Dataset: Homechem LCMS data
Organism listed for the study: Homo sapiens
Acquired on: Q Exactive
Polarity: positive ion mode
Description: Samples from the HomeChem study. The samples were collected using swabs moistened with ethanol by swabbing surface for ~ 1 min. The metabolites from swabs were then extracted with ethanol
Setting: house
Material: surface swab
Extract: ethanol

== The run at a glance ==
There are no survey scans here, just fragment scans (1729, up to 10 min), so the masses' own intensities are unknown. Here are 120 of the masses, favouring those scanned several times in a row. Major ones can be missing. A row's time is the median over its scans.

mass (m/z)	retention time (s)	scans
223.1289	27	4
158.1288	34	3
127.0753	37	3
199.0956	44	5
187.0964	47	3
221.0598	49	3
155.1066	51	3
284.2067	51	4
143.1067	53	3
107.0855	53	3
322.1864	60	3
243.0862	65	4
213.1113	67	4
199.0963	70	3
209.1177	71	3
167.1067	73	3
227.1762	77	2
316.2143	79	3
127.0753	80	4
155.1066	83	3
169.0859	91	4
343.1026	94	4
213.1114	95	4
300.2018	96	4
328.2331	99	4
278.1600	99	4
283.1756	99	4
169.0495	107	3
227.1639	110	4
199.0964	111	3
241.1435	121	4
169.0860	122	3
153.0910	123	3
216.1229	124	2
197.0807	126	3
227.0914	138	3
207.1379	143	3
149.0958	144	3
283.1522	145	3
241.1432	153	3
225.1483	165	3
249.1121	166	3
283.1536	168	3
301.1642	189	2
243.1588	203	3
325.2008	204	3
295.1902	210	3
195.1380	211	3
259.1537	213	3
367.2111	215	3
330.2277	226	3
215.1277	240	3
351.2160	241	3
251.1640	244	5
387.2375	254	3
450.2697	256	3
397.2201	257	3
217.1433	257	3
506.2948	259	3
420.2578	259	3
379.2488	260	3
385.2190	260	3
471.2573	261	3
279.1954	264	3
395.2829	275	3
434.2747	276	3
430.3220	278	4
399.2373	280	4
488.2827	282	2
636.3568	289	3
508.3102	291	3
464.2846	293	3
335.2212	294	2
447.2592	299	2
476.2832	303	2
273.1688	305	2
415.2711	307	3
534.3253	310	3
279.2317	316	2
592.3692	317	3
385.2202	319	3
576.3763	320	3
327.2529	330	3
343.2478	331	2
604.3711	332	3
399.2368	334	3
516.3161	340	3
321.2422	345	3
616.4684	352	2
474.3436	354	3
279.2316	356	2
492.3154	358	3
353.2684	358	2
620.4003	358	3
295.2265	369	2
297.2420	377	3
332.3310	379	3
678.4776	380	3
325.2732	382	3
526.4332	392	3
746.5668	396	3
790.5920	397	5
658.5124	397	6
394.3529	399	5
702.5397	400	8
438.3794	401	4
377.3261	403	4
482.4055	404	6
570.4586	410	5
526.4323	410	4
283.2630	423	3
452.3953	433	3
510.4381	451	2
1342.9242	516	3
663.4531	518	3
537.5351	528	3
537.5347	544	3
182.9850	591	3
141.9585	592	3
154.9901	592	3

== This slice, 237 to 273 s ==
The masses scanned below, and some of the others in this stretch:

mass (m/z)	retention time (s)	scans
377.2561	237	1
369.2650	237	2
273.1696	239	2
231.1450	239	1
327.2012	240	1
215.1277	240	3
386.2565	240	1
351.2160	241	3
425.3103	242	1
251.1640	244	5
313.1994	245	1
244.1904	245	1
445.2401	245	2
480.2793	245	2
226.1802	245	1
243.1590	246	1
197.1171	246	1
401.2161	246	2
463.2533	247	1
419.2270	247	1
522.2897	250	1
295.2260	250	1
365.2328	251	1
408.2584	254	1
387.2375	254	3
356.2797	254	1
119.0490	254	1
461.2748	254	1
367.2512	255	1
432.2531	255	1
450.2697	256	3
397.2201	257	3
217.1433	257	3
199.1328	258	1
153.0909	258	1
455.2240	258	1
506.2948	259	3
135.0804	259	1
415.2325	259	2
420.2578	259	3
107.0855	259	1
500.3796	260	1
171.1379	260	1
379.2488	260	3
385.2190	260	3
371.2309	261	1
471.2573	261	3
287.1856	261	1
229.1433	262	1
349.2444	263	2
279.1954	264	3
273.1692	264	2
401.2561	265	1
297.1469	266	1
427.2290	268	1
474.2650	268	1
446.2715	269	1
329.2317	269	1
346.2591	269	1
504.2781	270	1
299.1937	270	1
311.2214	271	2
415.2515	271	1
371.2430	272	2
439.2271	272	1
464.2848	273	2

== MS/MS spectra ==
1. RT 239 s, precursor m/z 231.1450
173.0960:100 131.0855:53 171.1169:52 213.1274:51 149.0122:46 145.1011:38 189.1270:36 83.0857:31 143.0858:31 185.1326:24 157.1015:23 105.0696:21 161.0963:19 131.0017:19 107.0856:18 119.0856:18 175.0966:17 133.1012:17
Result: Fragments with one fitting formula: 133.1012 C10H13+, 119.0856 C9H11+, 107.0856 C8H11+, 105.0696 C8H9+, 83.0857 C6H11+.

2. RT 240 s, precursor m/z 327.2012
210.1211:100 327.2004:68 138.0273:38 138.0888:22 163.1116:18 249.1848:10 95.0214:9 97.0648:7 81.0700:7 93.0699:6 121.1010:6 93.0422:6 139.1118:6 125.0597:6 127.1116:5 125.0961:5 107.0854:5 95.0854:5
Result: Fragments with one fitting formula: 127.1116 C8H15O+, 125.0597 C7H9O2+, 107.0854 C8H11+, 97.0648 C6H9O+, 93.0699 C7H9+, 81.0700 C6H9+.

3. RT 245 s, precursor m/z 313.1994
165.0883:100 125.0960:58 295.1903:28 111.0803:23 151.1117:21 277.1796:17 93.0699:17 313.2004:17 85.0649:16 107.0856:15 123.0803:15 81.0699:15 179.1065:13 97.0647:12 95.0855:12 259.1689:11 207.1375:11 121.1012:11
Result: The ion is C17H29O5+.
Assigned peaks: 313.2004: C17H29O5+ (precursor) | 295.1903: C17H27O4+ | 277.1796: C17H25O3+ | 259.1689: C17H23O2+ | 207.1375: C13H19O2+ | 179.1065: C11H15O2+ | 151.1117: C10H15O+ | 111.0803: C7H11O+ | 107.0856: C8H11+ | 97.0647: C6H9O+ | 95.0855: C7H11+ | 93.0699: C7H9+ | 85.0649: C5H9O+ | 81.0699: C6H9+

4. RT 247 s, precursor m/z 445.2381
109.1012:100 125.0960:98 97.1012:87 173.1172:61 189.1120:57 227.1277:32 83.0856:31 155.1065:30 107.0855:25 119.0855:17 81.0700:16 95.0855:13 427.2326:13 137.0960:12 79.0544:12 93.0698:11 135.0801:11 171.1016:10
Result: Fragments with one fitting formula: 173.1172 C9H17O3+, 171.1016 C9H15O3+, 155.1065 C9H15O2+, 137.0960 C9H13O+, 119.0855 C9H11+, 109.1012 C8H13+, 107.0855 C8H11+, 97.1012 C7H13+, 95.0855 C7H11+, 93.0698 C7H9+, 83.0856 C6H11+, 81.0700 C6H9+, 79.0544 C6H7+. Candidate ion formulas, none certain: C29H33O4+ 0.25.

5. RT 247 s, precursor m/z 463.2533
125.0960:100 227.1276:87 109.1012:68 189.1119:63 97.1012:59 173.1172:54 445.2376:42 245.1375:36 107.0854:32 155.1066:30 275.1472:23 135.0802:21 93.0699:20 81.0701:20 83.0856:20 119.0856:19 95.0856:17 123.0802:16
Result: Candidate ion formulas, none certain: C22H39O10+ 0.81. Top candidate: [M+H]+ of C22H38O10. Assuming C22H39O10+: assigned product ions: 245.1375 C12H21O5+, 227.1276 C12H19O4+, 189.1119 C9H17O4+, 173.1172 C9H17O3+, 155.1066 C9H15O2+, 119.0856 C9H11+, 109.1012 C8H13+, 107.0854 C8H11+, 97.1012 C7H13+, 95.0856 C7H11+, 93.0699 C7H9+, 83.0856 C6H11+, 81.0701 C6H9+.

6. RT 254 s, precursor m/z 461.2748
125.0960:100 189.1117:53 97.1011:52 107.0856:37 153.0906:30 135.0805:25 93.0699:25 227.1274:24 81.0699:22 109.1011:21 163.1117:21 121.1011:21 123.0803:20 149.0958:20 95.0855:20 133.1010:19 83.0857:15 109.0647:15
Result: Likely formula C23H40O9 ([M+H]+, ion C23H41O9+).
Assigned peaks: 227.1274: C12H19O4+ | 189.1117: C9H17O4+ | 163.1117: C11H15O+ | 153.0906: C9H13O2+ | 149.0958: C10H13O+ | 133.1010: C10H13+ | 109.1011: C8H13+ | 109.0647: C7H9O+ | 107.0856: C8H11+ | 97.1011: C7H13+ | 95.0855: C7H11+ | 93.0699: C7H9+ | 83.0857: C6H11+ | 81.0699: C6H9+

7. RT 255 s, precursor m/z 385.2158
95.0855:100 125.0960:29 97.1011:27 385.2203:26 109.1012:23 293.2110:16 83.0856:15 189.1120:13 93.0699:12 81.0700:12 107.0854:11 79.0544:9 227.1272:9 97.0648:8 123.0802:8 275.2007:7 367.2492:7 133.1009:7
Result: Fragments with one fitting formula: 133.1009 C10H13+, 109.1012 C8H13+, 107.0854 C8H11+, 97.1011 C7H13+, 97.0648 C6H9O+, 95.0855 C7H11+, 93.0699 C7H9+, 83.0856 C6H11+, 81.0700 C6H9+, 79.0544 C6H7+. Candidate ion formulas, none certain: C19H33N2O4S+ 0.42.

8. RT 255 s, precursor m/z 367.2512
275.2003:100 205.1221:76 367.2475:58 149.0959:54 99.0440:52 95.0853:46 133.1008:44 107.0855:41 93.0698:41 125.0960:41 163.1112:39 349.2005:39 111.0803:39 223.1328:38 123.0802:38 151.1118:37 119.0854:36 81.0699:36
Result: Fragments with one fitting formula: 151.1118 C10H15O+, 149.0959 C10H13O+, 133.1008 C10H13+, 119.0854 C9H11+, 111.0803 C7H11O+, 107.0855 C8H11+, 99.0440 C5H7O2+, 95.0853 C7H11+, 93.0698 C7H9+, 81.0699 C6H9+.

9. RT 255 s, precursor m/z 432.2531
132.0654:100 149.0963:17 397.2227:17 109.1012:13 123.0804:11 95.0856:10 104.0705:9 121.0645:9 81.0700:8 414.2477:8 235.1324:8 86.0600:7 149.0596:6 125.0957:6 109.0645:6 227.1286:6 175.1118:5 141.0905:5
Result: Fragments with one fitting formula: 149.0963 C10H13O+, 132.0654 C5H10NO3+, 121.0645 C8H9O+, 109.1012 C8H13+, 109.0645 C7H9O+, 104.0705 C4H10NO2+, 95.0856 C7H11+, 86.0600 C4H8NO+, 81.0700 C6H9+.

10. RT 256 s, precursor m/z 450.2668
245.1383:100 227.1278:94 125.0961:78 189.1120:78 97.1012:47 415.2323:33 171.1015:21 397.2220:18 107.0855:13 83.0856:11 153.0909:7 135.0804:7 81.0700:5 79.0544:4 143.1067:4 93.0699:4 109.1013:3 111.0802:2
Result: Fragments with one fitting formula: 171.1015 C9H15O3+, 107.0855 C8H11+, 97.1012 C7H13+, 83.0856 C6H11+. Candidate ion formulas, none certain: C19H41NNaO9+ 0.13.

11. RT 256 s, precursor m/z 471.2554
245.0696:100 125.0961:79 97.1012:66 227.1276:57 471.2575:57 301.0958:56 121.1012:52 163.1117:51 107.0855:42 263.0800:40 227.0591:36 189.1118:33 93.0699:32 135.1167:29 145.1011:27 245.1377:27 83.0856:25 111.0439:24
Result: Fragments with one fitting formula: 163.1117 C11H15O+, 145.1011 C11H13+, 135.1167 C10H15+, 111.0439 C6H7O2+, 107.0855 C8H11+, 97.1012 C7H13+, 93.0699 C7H9+, 83.0856 C6H11+.

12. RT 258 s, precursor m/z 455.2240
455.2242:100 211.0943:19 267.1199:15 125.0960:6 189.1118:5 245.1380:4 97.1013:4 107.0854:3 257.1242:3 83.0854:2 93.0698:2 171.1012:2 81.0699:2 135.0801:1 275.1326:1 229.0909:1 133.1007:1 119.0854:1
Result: Best ion formula, uncertain: C21H36NaO9+.
Assigned peaks: 455.2242: C21H36NaO9+ (precursor) | 267.1199: C12H20NaO5+ | 245.1380: C12H21O5+ | 229.0909: C7H17O8+ | 211.0943: C9H16NaO4+ | 189.1118: C9H17O4+ | 171.1012: C9H15O3+ | 133.1007: C10H13+ | 119.0854: C9H11+ | 107.0854: C8H11+ | 97.1013: C7H13+ | 93.0698: C7H9+ | 83.0854: C6H11+ | 81.0699: C6H9+

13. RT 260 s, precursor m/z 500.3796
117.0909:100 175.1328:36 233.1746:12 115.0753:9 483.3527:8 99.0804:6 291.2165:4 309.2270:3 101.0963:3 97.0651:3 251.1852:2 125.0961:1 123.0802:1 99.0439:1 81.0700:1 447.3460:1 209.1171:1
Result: [M+NH4]+ of C24H50O9, probably PPG (8), CC(O)COC(C)COC(C)COC(C)COC(C)COC(C)COC(C)COC(C)CO. Class: Organooxygen compounds.
Assigned peaks: 483.3527: C24H51O9+ | 233.1746: C12H25O4+ | 175.1328: C9H19O3+ | 117.0909: C6H13O2+ | 115.0753: C6H11O2+ | 99.0804: C6H11O+
Ranked candidates for C24H50O9 [M+NH4]+: PPG (8), CC(O)COC(C)COC(C)COC(C)COC(C)COC(C)COC(C)COC(C)CO (77%) | OCCCOCCCOCCCOCCCOCCCOCCCOCCCOCCCO (5%) | CC(O)COC(C)COC(C)COC(C)COCC(C)OCC(C)OCC(C)OCC(C)O (4%) | not listed (14%)

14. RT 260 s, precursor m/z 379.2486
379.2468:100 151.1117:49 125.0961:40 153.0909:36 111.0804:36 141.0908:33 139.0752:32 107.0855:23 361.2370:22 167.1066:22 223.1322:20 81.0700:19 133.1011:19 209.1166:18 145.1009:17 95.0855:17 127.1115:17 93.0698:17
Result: Likely formula C22H34O5 ([M+H]+, ion C22H35O5+).
Assigned peaks: 379.2468: C22H35O5+ (precursor) | 361.2370: C22H33O4+ | 223.1322: C13H19O3+ | 209.1166: C12H17O3+ | 167.1066: C10H15O2+ | 153.0909: C9H13O2+ | 151.1117: C10H15O+ | 145.1009: C11H13+ | 141.0908: C8H13O2+ | 139.0752: C8H11O2+ | 133.1011: C10H13+ | 127.1115: C8H15O+ | 111.0804: C7H11O+ | 107.0855: C8H11+ | 95.0855: C7H11+ | 93.0698: C7H9+ | 81.0700: C6H9+

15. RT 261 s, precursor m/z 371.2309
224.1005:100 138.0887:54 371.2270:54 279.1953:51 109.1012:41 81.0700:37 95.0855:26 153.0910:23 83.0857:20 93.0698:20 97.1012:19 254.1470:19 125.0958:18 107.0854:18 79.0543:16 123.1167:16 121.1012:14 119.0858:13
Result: Fragments with one fitting formula: 123.1167 C9H15+, 119.0858 C9H11+, 109.1012 C8H13+, 107.0854 C8H11+, 97.1012 C7H13+, 95.0855 C7H11+, 93.0698 C7H9+, 83.0857 C6H11+, 81.0700 C6H9+, 79.0543 C6H7+.

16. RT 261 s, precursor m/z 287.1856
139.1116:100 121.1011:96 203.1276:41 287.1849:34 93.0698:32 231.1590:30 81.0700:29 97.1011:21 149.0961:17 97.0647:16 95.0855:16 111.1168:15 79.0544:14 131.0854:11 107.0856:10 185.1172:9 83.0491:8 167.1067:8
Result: Likely formula C15H26O5 ([M+H]+, ion C15H27O5+).
Assigned peaks: 287.1849: C15H27O5+ (precursor) | 231.1590: C12H23O4+ | 203.1276: C10H19O4+ | 185.1172: C10H17O3+ | 167.1067: C10H15O2+ | 149.0961: C10H13O+ | 139.1116: C9H15O+ | 131.0854: C10H11+ | 111.1168: C8H15+ | 107.0856: C8H11+ | 97.1011: C7H13+ | 97.0647: C6H9O+ | 95.0855: C7H11+ | 93.0698: C7H9+ | 83.0491: C5H7O+ | 81.0700: C6H9+ | 79.0544: C6H7+

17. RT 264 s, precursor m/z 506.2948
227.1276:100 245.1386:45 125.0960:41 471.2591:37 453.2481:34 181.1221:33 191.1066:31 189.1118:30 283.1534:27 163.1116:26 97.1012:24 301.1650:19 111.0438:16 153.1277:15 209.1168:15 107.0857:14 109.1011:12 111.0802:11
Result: Likely formula C24H40O10 ([M+NH4]+, ion C24H44NO10+).
Assigned peaks: 471.2591: C24H39O9+ | 453.2481: C24H37O8+ | 301.1650: C15H25O6+ | 283.1534: C15H23O5+ | 245.1386: C12H21O5+ | 227.1276: C12H19O4+ | 209.1168: C12H17O3+ | 191.1066: C12H15O2+ | 189.1118: C9H17O4+ | 181.1221: C11H17O2+ | 163.1116: C11H15O+ | 153.1277: C10H17O+ | 111.0802: C7H11O+ | 111.0438: C6H7O2+ | 109.1011: C8H13+ | 107.0857: C8H11+ | 97.1012: C7H13+

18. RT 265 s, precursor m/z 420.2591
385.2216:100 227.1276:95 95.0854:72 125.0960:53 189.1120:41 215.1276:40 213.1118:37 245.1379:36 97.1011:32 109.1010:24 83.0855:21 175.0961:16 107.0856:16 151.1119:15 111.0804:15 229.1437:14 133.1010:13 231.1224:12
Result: Best ion formula, uncertain: C20H38NO8+.
Assigned peaks: 385.2216: C20H33O7+ | 245.1379: C12H21O5+ | 231.1224: C11H19O5+ | 229.1437: C12H21O4+ | 227.1276: C12H19O4+ | 215.1276: C11H19O4+ | 213.1118: C11H17O4+ | 189.1120: C9H17O4+ | 175.0961: C8H15O4+ | 151.1119: C10H15O+ | 133.1010: C10H13+ | 111.0804: C7H11O+ | 109.1010: C8H13+ | 107.0856: C8H11+ | 97.1011: C7H13+ | 95.0854: C7H11+ | 83.0855: C6H11+

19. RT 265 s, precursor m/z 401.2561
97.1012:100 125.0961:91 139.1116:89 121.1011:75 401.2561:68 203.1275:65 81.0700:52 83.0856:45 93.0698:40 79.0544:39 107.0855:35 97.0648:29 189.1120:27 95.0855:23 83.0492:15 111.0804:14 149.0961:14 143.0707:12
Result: Fragments with one fitting formula: 149.0961 C10H13O+, 143.0707 C7H11O3+, 139.1116 C9H15O+, 111.0804 C7H11O+, 107.0855 C8H11+, 97.1012 C7H13+, 97.0648 C6H9O+, 95.0855 C7H11+, 93.0698 C7H9+, 83.0856 C6H11+, 83.0492 C5H7O+, 81.0700 C6H9+, 79.0544 C6H7+. Candidate ion formulas, none certain: C20H38N2O4P+ 0.29.

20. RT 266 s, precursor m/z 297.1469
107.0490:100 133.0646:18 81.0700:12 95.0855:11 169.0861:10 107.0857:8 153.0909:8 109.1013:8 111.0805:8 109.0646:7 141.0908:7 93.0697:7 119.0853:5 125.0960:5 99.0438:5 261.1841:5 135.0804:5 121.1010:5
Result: Best ion formula, uncertain: C19H21O3+.
Assigned peaks: 169.0861: C9H13O3+ | 153.0909: C9H13O2+ | 141.0908: C8H13O2+ | 133.0646: C9H9O+ | 119.0853: C9H11+ | 111.0805: C7H11O+ | 109.1013: C8H13+ | 109.0646: C7H9O+ | 107.0857: C8H11+ | 107.0490: C7H7O+ | 99.0438: C5H7O2+ | 95.0855: C7H11+ | 93.0697: C7H9+ | 81.0700: C6H9+

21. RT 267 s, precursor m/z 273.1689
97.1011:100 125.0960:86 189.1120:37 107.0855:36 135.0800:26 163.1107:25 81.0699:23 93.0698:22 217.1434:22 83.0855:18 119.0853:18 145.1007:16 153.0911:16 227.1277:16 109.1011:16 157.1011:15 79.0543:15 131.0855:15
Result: Best ion formula, uncertain: C14H25O5+.
Assigned peaks: 227.1277: C12H19O4+ | 217.1434: C11H21O4+ | 189.1120: C9H17O4+ | 163.1107: C11H15O+ | 157.1011: C12H13+ | 153.0911: C9H13O2+ | 145.1007: C11H13+ | 131.0855: C10H11+ | 119.0853: C9H11+ | 109.1011: C8H13+ | 107.0855: C8H11+ | 97.1011: C7H13+ | 93.0698: C7H9+ | 83.0855: C6H11+ | 81.0699: C6H9+ | 79.0543: C6H7+

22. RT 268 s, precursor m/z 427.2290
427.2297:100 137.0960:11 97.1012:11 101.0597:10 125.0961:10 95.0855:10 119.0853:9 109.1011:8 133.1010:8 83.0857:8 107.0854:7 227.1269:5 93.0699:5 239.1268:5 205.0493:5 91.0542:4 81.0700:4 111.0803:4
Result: Best ion formula, uncertain: C20H36NaO8+.
Assigned peaks: 427.2297: C20H36NaO8+ (precursor) | 239.1268: C13H19O4+ | 227.1269: C12H19O4+ | 205.0493: C11H9O4+ | 137.0960: C9H13O+ | 133.1010: C10H13+ | 119.0853: C9H11+ | 111.0803: C7H11O+ | 109.1011: C8H13+ | 107.0854: C8H11+ | 101.0597: C5H9O2+ | 97.1012: C7H13+ | 95.0855: C7H11+ | 93.0699: C7H9+ | 91.0542: C7H7+ | 83.0857: C6H11+ | 81.0700: C6H9+

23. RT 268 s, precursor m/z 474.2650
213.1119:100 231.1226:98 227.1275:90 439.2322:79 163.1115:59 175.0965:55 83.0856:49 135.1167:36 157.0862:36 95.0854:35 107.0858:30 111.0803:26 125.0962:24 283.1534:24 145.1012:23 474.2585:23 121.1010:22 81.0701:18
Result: Fragments with one fitting formula: 163.1115 C11H15O+, 157.0862 C8H13O3+, 145.1012 C11H13+, 135.1167 C10H15+, 111.0803 C7H11O+, 107.0858 C8H11+, 95.0854 C7H11+, 83.0856 C6H11+, 81.0701 C6H9+.

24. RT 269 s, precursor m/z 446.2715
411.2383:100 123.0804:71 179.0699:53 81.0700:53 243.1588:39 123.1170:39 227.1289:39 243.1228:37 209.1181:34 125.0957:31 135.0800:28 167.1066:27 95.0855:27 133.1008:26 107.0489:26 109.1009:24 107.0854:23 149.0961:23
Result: Fragments with one fitting formula: 149.0961 C10H13O+, 133.1008 C10H13+, 123.1170 C9H15+, 109.1009 C8H13+, 107.0854 C8H11+, 107.0489 C7H7O+, 95.0855 C7H11+, 81.0700 C6H9+.

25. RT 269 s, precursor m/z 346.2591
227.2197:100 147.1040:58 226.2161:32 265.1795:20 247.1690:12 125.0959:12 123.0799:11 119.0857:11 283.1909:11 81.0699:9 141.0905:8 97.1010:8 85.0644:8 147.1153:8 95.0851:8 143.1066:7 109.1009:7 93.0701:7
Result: Best ion formula, uncertain: C18H36NO5+. Another ion of the same compound would help confirm this.
Assigned peaks: 283.1909: C16H27O4+ | 265.1795: C16H25O3+ | 247.1690: C16H23O2+ | 226.2161: C14H28NO+ | 143.1066: C8H15O2+ | 141.0905: C8H13O2+ | 119.0857: C9H11+ | 109.1009: C8H13+ | 97.1010: C7H13+ | 95.0851: C7H11+ | 93.0701: C7H9+ | 85.0644: C5H9O+ | 81.0699: C6H9+

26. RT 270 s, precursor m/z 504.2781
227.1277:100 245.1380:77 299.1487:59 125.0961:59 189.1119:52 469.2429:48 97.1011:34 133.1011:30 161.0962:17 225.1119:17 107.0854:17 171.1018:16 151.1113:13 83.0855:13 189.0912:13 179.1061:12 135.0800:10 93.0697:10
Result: Fragments with one fitting formula: 171.1018 C9H15O3+, 151.1113 C10H15O+, 133.1011 C10H13+, 107.0854 C8H11+, 97.1011 C7H13+, 93.0697 C7H9+, 83.0855 C6H11+. Candidate ion formulas, none certain: C24H42NO10+ 0.25.

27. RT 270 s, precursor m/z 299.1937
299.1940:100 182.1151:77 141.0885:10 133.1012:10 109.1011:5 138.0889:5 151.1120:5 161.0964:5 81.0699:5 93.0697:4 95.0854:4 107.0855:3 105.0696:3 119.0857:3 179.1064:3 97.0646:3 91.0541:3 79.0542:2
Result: Fragments with one fitting formula: 95.0854 C7H11+, 93.0697 C7H9+, 81.0699 C6H9+.

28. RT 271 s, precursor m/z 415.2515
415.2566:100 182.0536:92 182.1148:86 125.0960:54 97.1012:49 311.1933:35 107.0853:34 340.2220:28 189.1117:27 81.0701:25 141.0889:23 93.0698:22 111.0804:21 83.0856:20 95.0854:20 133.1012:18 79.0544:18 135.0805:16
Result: Fragments with one fitting formula: 133.1012 C10H13+, 111.0804 C7H11O+, 107.0853 C8H11+, 97.1012 C7H13+, 95.0854 C7H11+, 93.0698 C7H9+, 83.0856 C6H11+, 81.0701 C6H9+, 79.0544 C6H7+.

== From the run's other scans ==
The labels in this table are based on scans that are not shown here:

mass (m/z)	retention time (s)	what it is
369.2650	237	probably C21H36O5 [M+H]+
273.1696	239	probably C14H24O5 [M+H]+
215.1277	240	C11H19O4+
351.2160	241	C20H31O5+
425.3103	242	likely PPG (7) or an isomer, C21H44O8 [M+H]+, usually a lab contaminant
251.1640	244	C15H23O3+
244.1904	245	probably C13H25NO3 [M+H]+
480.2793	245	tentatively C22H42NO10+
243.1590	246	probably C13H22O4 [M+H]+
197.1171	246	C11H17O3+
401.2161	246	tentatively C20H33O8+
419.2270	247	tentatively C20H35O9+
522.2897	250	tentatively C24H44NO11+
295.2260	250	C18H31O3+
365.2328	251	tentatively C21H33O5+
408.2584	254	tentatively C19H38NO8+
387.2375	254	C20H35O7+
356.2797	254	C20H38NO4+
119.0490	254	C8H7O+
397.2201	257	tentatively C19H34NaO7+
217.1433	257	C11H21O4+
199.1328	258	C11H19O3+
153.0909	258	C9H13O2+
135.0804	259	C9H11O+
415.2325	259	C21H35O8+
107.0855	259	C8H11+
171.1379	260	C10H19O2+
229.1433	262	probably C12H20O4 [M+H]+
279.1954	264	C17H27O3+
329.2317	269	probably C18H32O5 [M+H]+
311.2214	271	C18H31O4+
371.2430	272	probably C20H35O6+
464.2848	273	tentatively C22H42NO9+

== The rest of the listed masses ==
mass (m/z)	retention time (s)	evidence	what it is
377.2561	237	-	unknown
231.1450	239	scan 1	unknown
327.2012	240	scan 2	unknown
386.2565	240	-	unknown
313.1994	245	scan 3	C17H29O5+
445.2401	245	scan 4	unknown
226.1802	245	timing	probably [M+H-H2O]+ of the molecule that gives 244.1904 (C13H25NO3)
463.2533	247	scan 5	unknown
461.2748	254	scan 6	probably C23H40O9 [M+H]+
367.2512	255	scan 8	unknown
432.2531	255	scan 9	unknown
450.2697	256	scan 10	unknown
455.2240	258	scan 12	tentatively C21H36NaO9+
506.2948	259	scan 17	probably C24H40O10 [M+NH4]+
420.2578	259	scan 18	tentatively C20H38NO8+
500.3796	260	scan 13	likely PPG (8), C24H50O9 [M+NH4]+, usually a lab contaminant
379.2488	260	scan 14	probably C22H34O5 [M+H]+
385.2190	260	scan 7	unknown
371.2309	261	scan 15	unknown
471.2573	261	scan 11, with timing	probably [M+H-H2O]+ of the molecule that gives 506.2948 (C24H40O10)
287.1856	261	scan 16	probably C15H26O5 [M+H]+
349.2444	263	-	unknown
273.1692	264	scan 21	tentatively C14H25O5+
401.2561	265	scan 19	unknown
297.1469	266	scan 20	tentatively C19H21O3+
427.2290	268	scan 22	tentatively C20H36NaO8+
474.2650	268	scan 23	unknown
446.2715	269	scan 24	unknown
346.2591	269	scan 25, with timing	probably [M+NH4]+ of the molecule that gives 329.2317 (C18H32O5)
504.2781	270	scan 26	unknown
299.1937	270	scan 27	unknown
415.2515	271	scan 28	unknown
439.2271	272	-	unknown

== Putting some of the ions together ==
- At 245 s, 2 masses probably come from one molecule, C13H25NO3: 244.1904 [M+H]+ and 226.1802 [M+H-H2O]+.
- At 259 s, 2 masses probably come from one molecule, C24H40O10: 506.2948 [M+NH4]+ and 471.2573 [M+H-H2O]+.
- At 269 s, 2 masses probably come from one molecule, C18H32O5: 329.2317 [M+H]+ and 346.2591 [M+NH4]+.